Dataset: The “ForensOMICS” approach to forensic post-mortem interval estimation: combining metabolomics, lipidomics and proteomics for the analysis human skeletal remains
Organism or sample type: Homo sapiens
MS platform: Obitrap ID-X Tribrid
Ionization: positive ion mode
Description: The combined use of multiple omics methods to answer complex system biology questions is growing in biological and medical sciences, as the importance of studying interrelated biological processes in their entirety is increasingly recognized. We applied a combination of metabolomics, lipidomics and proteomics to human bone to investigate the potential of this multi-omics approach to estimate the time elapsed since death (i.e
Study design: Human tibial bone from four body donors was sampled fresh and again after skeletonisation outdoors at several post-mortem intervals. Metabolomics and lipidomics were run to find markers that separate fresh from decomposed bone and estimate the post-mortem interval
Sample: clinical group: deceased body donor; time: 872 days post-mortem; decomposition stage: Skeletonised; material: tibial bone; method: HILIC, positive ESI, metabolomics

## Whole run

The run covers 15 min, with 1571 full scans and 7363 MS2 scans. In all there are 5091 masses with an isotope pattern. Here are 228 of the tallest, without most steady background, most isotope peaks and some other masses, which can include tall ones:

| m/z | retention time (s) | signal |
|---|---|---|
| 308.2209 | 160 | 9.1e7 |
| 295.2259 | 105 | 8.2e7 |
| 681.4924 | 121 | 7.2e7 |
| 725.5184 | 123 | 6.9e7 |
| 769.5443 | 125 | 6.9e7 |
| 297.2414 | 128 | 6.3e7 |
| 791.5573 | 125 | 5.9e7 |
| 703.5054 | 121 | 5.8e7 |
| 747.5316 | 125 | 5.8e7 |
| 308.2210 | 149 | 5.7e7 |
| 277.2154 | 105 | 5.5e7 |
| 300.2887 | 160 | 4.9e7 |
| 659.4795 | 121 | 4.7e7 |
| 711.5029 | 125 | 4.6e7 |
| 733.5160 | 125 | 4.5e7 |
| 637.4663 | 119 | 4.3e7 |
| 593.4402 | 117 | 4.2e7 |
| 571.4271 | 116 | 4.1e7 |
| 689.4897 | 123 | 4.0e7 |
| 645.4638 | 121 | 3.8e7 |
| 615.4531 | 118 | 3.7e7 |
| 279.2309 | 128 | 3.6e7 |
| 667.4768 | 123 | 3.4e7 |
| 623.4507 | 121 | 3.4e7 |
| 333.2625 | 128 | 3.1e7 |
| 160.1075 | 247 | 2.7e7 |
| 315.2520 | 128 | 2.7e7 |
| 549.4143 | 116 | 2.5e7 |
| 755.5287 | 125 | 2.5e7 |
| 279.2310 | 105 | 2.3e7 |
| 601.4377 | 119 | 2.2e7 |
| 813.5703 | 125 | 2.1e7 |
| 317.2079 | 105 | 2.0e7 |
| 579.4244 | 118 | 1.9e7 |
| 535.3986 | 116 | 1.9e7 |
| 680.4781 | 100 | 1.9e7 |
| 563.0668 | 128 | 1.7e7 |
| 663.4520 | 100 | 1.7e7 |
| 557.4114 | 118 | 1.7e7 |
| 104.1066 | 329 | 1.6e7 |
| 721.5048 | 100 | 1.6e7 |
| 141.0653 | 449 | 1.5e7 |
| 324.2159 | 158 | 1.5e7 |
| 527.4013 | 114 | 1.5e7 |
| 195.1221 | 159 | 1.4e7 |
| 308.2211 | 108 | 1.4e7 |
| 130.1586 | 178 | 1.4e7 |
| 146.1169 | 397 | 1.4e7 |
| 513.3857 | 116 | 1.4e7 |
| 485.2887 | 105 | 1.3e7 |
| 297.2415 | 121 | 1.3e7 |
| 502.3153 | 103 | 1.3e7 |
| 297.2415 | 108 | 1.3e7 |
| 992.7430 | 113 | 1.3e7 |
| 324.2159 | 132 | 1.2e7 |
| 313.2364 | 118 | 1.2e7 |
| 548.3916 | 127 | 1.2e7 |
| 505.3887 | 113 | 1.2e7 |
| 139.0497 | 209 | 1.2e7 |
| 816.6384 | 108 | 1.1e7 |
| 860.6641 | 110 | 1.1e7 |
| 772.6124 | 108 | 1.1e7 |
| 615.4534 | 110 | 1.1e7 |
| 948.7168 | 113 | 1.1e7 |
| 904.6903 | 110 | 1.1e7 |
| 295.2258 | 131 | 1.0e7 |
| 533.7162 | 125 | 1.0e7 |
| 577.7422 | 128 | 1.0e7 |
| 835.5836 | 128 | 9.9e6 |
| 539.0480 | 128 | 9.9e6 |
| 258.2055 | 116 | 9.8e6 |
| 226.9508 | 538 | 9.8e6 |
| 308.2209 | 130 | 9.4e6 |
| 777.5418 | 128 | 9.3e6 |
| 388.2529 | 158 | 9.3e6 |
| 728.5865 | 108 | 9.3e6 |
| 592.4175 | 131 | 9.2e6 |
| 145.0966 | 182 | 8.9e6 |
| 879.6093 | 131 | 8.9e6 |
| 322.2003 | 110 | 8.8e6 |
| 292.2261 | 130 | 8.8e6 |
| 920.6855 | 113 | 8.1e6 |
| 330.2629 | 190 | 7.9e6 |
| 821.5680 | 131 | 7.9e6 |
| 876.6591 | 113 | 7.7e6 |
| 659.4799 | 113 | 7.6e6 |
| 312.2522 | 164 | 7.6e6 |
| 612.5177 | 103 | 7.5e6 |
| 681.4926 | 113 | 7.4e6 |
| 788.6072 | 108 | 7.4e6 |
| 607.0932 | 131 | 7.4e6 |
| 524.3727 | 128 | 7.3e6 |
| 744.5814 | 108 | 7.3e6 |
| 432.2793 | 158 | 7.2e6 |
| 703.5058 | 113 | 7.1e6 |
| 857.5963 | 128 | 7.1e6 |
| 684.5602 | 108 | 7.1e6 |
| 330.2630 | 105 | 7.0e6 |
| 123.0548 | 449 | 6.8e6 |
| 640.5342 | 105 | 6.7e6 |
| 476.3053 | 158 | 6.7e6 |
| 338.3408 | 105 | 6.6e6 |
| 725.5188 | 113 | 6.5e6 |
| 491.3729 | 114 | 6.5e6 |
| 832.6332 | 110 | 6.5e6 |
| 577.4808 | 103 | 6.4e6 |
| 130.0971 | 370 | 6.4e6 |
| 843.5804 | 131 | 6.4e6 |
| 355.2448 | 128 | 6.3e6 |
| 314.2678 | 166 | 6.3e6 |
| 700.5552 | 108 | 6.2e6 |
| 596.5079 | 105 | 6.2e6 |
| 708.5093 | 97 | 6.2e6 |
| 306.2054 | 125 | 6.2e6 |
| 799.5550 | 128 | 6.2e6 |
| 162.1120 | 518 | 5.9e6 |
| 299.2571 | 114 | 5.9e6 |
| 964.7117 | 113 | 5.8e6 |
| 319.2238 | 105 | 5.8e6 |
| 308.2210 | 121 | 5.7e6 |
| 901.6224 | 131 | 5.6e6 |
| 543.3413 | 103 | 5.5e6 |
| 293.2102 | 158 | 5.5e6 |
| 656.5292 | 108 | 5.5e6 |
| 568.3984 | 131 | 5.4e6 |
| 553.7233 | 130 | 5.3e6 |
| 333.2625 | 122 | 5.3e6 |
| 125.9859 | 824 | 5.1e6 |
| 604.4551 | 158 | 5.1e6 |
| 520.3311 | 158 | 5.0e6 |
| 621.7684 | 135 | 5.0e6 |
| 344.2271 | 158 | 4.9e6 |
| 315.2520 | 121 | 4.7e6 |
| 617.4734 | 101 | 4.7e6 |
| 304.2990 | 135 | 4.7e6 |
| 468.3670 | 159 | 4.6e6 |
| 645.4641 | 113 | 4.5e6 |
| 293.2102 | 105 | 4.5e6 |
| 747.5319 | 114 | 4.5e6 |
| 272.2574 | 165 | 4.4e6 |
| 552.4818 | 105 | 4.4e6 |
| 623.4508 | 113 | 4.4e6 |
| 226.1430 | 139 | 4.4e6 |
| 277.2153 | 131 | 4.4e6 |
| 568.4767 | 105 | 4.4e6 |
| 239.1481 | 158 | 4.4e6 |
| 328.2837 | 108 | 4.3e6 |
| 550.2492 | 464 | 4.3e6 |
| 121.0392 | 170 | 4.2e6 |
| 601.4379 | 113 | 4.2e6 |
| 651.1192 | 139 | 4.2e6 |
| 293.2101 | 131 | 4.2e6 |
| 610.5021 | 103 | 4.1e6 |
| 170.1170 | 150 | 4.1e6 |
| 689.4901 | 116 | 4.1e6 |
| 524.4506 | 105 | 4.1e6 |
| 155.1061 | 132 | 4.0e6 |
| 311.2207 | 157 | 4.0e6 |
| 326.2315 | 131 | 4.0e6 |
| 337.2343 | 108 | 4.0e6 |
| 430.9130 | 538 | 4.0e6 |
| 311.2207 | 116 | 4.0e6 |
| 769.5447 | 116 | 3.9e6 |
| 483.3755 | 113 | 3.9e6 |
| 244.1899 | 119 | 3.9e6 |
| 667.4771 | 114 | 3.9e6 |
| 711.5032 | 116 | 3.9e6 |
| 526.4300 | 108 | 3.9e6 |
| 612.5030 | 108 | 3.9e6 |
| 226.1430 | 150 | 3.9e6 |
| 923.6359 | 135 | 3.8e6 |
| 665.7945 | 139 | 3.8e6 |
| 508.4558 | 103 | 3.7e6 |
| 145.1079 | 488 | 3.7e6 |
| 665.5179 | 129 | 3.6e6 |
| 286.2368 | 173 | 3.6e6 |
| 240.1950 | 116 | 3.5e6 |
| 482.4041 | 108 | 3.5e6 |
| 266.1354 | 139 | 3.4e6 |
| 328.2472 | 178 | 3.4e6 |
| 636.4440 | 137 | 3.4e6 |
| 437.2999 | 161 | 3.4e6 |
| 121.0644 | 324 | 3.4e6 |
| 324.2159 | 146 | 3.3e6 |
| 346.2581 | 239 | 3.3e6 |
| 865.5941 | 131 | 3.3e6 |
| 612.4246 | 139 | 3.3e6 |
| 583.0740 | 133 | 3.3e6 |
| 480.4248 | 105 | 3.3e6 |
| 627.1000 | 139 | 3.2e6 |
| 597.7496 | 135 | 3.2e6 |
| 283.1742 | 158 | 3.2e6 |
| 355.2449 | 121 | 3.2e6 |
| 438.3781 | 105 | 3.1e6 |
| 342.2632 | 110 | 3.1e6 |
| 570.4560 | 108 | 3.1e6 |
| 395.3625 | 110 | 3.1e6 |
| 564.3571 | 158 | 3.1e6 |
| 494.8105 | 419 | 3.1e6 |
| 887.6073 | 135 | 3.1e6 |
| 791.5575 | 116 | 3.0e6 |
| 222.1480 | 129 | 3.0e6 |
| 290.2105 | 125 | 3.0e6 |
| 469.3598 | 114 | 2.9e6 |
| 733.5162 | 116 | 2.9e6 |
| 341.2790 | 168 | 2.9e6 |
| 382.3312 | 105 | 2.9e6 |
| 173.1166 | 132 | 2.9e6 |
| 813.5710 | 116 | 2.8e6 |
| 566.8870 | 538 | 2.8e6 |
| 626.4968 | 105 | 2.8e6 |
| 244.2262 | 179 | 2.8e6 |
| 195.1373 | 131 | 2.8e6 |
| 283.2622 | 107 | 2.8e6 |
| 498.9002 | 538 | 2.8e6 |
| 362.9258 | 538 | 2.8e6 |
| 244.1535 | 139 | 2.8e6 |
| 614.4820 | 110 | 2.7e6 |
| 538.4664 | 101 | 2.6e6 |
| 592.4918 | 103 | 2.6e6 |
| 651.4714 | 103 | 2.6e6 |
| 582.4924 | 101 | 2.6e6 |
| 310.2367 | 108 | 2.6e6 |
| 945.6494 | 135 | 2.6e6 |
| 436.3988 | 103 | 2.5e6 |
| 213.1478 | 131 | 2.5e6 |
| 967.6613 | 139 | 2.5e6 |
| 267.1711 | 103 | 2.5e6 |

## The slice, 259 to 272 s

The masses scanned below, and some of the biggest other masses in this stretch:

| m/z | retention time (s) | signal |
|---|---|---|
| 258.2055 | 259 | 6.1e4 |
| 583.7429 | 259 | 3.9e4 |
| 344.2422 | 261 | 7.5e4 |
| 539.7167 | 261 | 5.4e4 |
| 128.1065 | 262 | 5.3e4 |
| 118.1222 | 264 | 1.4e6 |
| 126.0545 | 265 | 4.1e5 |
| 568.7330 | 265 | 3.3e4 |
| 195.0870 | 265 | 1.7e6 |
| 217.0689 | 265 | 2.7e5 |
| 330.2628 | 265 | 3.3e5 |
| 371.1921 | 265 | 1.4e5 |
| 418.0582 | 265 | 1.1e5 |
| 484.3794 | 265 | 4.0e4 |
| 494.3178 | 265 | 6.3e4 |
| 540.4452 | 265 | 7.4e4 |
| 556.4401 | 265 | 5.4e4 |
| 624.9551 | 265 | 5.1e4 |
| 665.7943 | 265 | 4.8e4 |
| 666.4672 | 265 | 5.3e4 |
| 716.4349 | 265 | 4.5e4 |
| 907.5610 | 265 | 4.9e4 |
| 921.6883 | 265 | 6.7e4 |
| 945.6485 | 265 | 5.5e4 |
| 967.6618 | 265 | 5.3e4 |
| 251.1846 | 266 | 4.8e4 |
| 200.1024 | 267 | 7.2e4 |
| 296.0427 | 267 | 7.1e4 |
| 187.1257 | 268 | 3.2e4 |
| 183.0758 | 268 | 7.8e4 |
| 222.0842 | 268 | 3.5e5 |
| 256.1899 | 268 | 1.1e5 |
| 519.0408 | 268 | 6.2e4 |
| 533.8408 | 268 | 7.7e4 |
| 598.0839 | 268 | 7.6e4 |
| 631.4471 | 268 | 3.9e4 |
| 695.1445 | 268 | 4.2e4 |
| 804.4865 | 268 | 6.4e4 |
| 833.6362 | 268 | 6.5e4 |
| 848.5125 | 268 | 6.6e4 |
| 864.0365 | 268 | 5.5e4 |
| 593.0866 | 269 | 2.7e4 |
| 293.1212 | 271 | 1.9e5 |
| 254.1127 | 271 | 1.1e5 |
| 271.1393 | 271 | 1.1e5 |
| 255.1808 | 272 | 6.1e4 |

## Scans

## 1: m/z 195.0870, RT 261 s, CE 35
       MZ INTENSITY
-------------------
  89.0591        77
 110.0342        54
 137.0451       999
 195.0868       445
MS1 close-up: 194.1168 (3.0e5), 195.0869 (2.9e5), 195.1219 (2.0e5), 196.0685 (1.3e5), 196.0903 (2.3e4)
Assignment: C8H11N4O2+; most likely C8H10N4O2 as [M+H]+. No structure assigned. (p = 0.99).
Candidates for C8H10N4O2 [M+H]+, with the chance of each: 0.18 9-(3-hydroxypropyl)-1H-purin-6-one, O=c1[nH]cnc2c1ncn2CCCO | 0.05 9-(2-hydroxypropyl)-1H-purin-6-one, CC(O)Cn1cnc2c(=O)[nH]cnc21 | 0.04 OCCCOc1ncnc2nc[nH]c12 (in silico) | 0.73 something else
Fragment ions: 110.0342 C4H4N3O+ loss of C4H7NO | 137.0451 C5H5N4O+ loss of C3H6O | 195.0868 precursor

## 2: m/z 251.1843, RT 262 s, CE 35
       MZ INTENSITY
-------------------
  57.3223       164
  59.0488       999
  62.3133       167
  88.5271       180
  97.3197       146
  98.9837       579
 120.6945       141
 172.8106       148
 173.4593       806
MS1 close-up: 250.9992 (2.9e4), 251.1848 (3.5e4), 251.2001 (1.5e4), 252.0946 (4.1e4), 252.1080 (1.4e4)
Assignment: Ion formula probably C12H27O5+. Some main peaks are unassigned, so the spectrum may be mixed. The spectrum may be mixed.

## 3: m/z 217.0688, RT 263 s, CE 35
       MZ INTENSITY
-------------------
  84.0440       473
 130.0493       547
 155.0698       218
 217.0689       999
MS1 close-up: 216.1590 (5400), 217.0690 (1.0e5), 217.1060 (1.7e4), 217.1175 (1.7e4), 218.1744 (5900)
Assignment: Elutes with scan 1, and the two masses fit one molecule, C8H10N4O2, as [M+H]+ there and [M+Na]+ here. That would make the ion C8H10N4NaO2+.
Fragment ions: 84.0440 C4H6NO+ loss of C4H4N3NaO | 130.0493 C6H7N2Na+• | 217.0689 precursor

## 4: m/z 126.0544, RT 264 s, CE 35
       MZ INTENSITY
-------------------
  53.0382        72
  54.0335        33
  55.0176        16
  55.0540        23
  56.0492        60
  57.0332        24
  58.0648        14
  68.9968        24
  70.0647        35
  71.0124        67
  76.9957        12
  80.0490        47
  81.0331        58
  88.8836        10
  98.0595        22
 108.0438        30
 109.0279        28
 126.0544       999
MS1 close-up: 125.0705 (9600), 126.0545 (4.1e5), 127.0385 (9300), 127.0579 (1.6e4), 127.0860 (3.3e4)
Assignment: C6H8NO2+; most likely C6H7NO2 as [M+H]+. No structure assigned. (p = 0.99).
Candidates for C6H7NO2 [M+H]+, with the chance of each: 0.06 2-methyl-4H-1,4-oxazepin-5-one, CC1=CNC(=O)C=CO1 | 0.04 Cc1occc(=O)c1N (in silico) | 0.03 Cc1c(N)occc1=O (in silico) | 0.87 something else
Fragment ions: 53.0382 C4H5+ loss of C2H3NO2 | 54.0335 C3H4N+ loss of C3H4O2 | 55.0176 C3H3O+ loss of C3H5NO | 55.0540 C4H7+ loss of C2HNO2 | 56.0492 C3H6N+ loss of C3H2O2 | 57.0332 C3H5O+ loss of C3H3NO | 68.9968 C3HO2+ loss of C3H7N | 70.0647 C4H8N+ loss of C2O2 | 71.0124 C3H3O2+ loss of C3H5N | 80.0490 C5H6N+ loss of CH2O2 | 81.0331 C5H5O+ loss of CH3NO | 98.0595 C5H8NO+ loss of CO | 108.0438 C6H6NO+ loss of H2O | 109.0279 C6H5O2+ loss of NH3 | 126.0544 precursor

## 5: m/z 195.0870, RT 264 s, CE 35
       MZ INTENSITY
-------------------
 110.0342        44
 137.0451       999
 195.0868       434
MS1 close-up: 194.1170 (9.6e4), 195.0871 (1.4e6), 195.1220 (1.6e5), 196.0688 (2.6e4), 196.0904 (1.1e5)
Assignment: C8H11N4O2+; most likely C8H10N4O2 as [M+H]+. No structure assigned. (p = 0.99).
Candidates for C8H10N4O2 [M+H]+, with the chance of each: 0.18 9-(3-hydroxypropyl)-1H-purin-6-one, O=c1[nH]cnc2c1ncn2CCCO | 0.05 9-(2-hydroxypropyl)-1H-purin-6-one, CC(O)Cn1cnc2c(=O)[nH]cnc21 | 0.04 OCCCOc1ncnc2nc[nH]c12 (in silico) | 0.73 something else
Fragment ions: 110.0342 C4H4N3O+ loss of C4H7NO | 137.0451 C5H5N4O+ loss of C3H6O | 195.0868 precursor

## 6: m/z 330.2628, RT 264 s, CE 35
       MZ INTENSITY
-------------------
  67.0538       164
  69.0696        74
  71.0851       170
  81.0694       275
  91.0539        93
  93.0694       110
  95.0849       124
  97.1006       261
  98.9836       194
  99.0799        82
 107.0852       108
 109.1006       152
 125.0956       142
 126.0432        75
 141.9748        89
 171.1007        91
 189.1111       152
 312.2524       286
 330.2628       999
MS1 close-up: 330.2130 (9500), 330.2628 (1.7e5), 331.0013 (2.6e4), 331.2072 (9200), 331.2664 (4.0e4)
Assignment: The ion is C18H36NO4+. (p = 0.94).
Fragment ions: 67.0538 C5H7+ | 69.0696 C5H9+ | 71.0851 C5H11+ | 81.0694 C6H9+ | 91.0539 C7H7+ | 93.0694 C7H9+ | 95.0849 C7H11+ | 97.1006 C7H13+ | 99.0799 C6H11O+ | 107.0852 C8H11+ | 109.1006 C8H13+ | 125.0956 C8H13O+ | 171.1007 C9H15O3+ loss of C9H21NO | 189.1111 C9H17O4+ loss of C9H19N | 312.2524 C18H34NO3+ loss of H2O | 330.2628 precursor

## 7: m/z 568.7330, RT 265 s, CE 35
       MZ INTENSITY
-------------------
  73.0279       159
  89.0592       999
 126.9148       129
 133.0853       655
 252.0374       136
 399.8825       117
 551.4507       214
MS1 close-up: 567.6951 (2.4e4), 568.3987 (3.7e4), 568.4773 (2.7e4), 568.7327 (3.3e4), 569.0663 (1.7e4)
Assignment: No annotation. The spectrum may be mixed.

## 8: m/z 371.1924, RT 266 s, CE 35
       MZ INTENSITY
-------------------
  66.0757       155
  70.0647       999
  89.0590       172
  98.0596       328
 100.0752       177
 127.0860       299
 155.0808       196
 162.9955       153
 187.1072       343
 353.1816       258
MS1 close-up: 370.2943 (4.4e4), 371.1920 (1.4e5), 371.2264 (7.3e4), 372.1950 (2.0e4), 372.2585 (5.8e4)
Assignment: Neutral losses: H2O to 353.1816.

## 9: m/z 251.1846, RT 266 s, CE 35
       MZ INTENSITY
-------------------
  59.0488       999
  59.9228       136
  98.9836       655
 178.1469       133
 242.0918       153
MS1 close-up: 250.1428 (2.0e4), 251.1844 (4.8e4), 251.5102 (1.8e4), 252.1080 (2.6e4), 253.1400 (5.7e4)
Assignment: Ion formula probably C12H27O5+. A better scan would help confirm this. Some main peaks are unassigned, so the spectrum may be mixed.

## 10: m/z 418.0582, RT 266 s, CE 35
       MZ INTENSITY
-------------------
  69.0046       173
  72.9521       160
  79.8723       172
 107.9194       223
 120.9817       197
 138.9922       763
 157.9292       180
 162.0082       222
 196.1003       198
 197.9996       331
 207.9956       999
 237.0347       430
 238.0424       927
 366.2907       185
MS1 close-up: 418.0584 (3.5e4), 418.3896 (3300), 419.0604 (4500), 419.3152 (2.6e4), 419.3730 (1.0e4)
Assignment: Likely metal adduct ion. (p = 0.74)

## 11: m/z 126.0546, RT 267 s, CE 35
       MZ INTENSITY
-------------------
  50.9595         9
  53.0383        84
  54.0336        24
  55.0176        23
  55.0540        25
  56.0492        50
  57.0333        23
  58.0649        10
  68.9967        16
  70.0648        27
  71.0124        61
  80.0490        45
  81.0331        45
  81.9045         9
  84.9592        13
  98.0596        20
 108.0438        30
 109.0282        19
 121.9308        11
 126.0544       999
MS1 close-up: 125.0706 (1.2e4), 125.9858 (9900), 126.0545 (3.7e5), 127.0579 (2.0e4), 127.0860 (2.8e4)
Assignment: The ion is C6H8NO2+. (p = 1.00).
Fragment ions: 53.0383 C4H5+ loss of C2H3NO2 | 54.0336 C3H4N+ loss of C3H4O2 | 55.0176 C3H3O+ loss of C3H5NO | 55.0540 C4H7+ loss of C2HNO2 | 56.0492 C3H6N+ loss of C3H2O2 | 57.0333 C3H5O+ loss of C3H3NO | 68.9967 C3HO2+ loss of C3H7N | 70.0648 C4H8N+ loss of C2O2 | 71.0124 C3H3O2+ loss of C3H5N | 80.0490 C5H6N+ loss of CH2O2 | 81.0331 C5H5O+ loss of CH3NO | 98.0596 C5H8NO+ loss of CO | 108.0438 C6H6NO+ loss of H2O | 109.0282 C6H5O2+ loss of NH3 | 126.0544 precursor

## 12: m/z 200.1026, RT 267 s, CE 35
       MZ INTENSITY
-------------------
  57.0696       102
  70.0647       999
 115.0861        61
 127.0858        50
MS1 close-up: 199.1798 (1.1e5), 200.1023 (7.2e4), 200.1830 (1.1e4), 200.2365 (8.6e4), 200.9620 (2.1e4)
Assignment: C8H14N3O3+; most likely C8H13N3O3 as [M+H]+. No structure assigned. (p = 0.96).
Candidates for C8H13N3O3 [M+H]+, with the chance of each: 0.42 1-(2-formamidoacetyl)pyrrolidine-2-carboxamide, NC(=O)C1CCCN1C(=O)CNC=O | 0.58 something else
Fragment ions: 57.0696 C4H9+ loss of C4H5N3O3 | 70.0647 C4H8N+ loss of C4H6N2O3 | 115.0861 C5H11N2O+ loss of C3H3NO2 | 127.0858 C6H11N2O+ loss of C2H3NO2

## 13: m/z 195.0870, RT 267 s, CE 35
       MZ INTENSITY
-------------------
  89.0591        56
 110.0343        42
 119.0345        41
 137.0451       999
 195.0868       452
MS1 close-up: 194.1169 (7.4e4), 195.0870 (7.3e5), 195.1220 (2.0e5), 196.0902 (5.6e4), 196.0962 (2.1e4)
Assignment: C8H11N4O2+; most likely C8H10N4O2 as [M+H]+. No structure assigned. (p = 0.99).
Candidates for C8H10N4O2 [M+H]+, with the chance of each: 0.18 9-(3-hydroxypropyl)-1H-purin-6-one, O=c1[nH]cnc2c1ncn2CCCO | 0.05 9-(2-hydroxypropyl)-1H-purin-6-one, CC(O)Cn1cnc2c(=O)[nH]cnc21 | 0.04 OCCCOc1ncnc2nc[nH]c12 (in silico) | 0.73 something else
Fragment ions: 110.0343 C4H4N3O+ loss of C4H7NO | 119.0345 C5H3N4+ loss of C3H8O2 | 137.0451 C5H5N4O+ loss of C3H6O | 195.0868 precursor

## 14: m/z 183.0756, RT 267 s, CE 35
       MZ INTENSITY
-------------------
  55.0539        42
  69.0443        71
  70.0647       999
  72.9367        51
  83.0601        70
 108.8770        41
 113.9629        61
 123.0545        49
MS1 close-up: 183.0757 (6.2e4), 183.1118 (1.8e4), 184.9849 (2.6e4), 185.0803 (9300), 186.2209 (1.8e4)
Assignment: C8H11N2O3+; most likely C8H10N2O3 as [M+H]+. No structure assigned. (p = 0.84).
Fragment ions: 55.0539 C4H7+ loss of C4H4N2O3 | 69.0443 C3H5N2+ loss of C5H6O3 | 70.0647 C4H8N+ loss of C4H3NO3 | 83.0601 C4H7N2+ loss of C4H4O3 | 123.0545 C6H7N2O+ loss of C2H4O2

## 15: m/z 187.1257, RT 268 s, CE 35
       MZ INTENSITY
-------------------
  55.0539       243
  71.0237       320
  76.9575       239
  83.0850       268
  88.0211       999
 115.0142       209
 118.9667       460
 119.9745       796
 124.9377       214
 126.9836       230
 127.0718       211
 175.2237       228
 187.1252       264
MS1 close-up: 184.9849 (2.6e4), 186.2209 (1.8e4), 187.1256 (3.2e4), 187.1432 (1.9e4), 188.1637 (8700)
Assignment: The ion is C9H19N2S+. A better scan would help confirm this. Some main peaks are unassigned, so the spectrum may be mixed.

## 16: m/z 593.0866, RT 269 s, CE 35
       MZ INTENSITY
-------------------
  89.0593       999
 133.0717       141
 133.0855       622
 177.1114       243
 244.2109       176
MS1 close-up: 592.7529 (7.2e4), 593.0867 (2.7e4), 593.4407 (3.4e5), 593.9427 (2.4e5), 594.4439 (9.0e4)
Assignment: Not annotated. The spectrum may be mixed.

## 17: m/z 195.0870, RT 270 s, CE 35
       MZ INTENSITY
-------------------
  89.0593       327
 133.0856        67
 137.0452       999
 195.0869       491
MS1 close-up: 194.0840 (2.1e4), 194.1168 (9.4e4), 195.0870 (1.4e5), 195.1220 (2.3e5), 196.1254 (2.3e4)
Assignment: C8H11N4O2+; most likely C8H10N4O2 as [M+H]+. No structure assigned. (p = 0.99). Likely class: Imidazopyrimidines.
Candidates for C8H10N4O2 [M+H]+, with the chance of each: 0.18 9-(3-hydroxypropyl)-1H-purin-6-one, O=c1[nH]cnc2c1ncn2CCCO | 0.05 9-(2-hydroxypropyl)-1H-purin-6-one, CC(O)Cn1cnc2c(=O)[nH]cnc21 | 0.04 OCCCOc1ncnc2nc[nH]c12 (in silico) | 0.73 something else
Fragment ions: 137.0452 C5H5N4O+ loss of C3H6O | 195.0869 precursor

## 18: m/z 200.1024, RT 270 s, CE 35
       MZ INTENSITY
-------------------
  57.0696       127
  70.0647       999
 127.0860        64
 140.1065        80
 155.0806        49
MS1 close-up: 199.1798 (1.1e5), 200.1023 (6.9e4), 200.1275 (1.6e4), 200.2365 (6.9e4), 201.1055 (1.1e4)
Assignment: Elutes with scan 14, and together they fit one molecule, C8H10N2O3, as [M+H]+ there and [M+NH4]+ here. That would make the ion C8H14N3O3+.
Candidates for C8H13N3O3 [M+H]+, with the chance of each: 0.42 1-(2-formamidoacetyl)pyrrolidine-2-carboxamide, NC(=O)C1CCCN1C(=O)CNC=O | 0.58 something else
Fragment ions: 57.0696 C4H9+ loss of C4H5N3O3 | 70.0647 C4H8N+ loss of C4H6N2O3 | 127.0860 C6H11N2O+ loss of C2H3NO2 | 155.0806 C7H11N2O2+ loss of CH3NO

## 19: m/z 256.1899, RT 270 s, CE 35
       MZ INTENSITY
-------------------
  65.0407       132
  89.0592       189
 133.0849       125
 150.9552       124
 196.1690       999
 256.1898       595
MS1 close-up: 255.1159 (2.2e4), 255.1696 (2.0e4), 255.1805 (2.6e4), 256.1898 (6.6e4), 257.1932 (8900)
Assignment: The ion is C14H26NO3+. (p = 0.93).
Fragment ions: 196.1690 C12H22NO+ loss of C2H4O2 | 256.1898 precursor

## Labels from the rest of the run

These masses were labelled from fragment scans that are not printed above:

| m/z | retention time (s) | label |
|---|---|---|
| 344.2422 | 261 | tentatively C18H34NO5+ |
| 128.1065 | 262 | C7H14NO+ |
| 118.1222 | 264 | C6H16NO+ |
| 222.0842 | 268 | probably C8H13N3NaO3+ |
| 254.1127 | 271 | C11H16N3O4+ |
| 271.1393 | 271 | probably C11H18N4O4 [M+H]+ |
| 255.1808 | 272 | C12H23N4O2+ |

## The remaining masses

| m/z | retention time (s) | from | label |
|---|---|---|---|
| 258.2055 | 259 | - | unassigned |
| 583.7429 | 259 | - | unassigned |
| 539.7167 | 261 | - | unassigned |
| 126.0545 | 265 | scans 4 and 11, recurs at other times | probably C6H7NO2 [M+H]+ (perhaps background, or a peak's tail) |
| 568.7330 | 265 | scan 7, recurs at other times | unassigned (perhaps background, or a peak's tail) |
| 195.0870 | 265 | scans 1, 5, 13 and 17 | probably C8H10N4O2 [M+H]+ |
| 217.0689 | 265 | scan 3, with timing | probably [M+Na]+ of the molecule that gives 195.0870 (C8H10N4O2) |
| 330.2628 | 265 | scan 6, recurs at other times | C18H36NO4+ (perhaps background, or a peak's tail) |
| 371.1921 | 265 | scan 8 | unassigned |
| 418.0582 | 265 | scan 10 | probably a metal adduct ion |
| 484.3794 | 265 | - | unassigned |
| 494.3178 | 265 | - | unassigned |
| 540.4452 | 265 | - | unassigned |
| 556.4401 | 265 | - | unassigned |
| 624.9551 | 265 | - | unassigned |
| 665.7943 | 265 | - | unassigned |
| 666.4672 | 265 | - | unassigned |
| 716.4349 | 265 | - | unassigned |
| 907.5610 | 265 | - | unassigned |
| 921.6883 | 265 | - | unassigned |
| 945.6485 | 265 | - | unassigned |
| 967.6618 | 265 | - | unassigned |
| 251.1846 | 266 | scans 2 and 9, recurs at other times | tentatively C12H27O5+ (the spectrum may be mixed) (perhaps background, or a peak's tail) |
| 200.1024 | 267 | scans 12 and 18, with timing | probably [M+NH4]+ of the molecule that gives 183.0758 (C8H10N2O3) |
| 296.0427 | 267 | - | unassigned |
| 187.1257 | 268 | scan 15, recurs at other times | probably C9H19N2S+ (the spectrum may be mixed) (perhaps background, or a peak's tail) |
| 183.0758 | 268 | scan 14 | probably C8H10N2O3 [M+H]+ |
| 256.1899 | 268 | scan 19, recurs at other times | C14H26NO3+ (perhaps background, or a peak's tail) |
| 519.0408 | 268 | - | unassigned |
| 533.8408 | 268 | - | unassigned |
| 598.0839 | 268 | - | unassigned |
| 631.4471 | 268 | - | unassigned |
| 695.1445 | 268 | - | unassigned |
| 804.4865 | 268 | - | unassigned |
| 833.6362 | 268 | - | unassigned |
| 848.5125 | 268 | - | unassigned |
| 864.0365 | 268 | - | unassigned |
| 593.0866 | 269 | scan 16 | unassigned |
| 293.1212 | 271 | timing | probably [M+Na]+ of the molecule that gives 271.1393 (C11H18N4O4) |

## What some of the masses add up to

- At 265 s, 2 masses probably come from one molecule, C8H10N4O2: 195.0870 [M+H]+ and 217.0689 [M+Na]+.
- At 268 s, 2 masses probably come from one molecule, C8H10N2O3: 183.0758 [M+H]+ and 200.1024 [M+NH4]+.
- At 271 s, 2 masses probably come from one molecule, C11H18N4O4: 271.1393 [M+H]+ and 293.1212 [M+Na]+.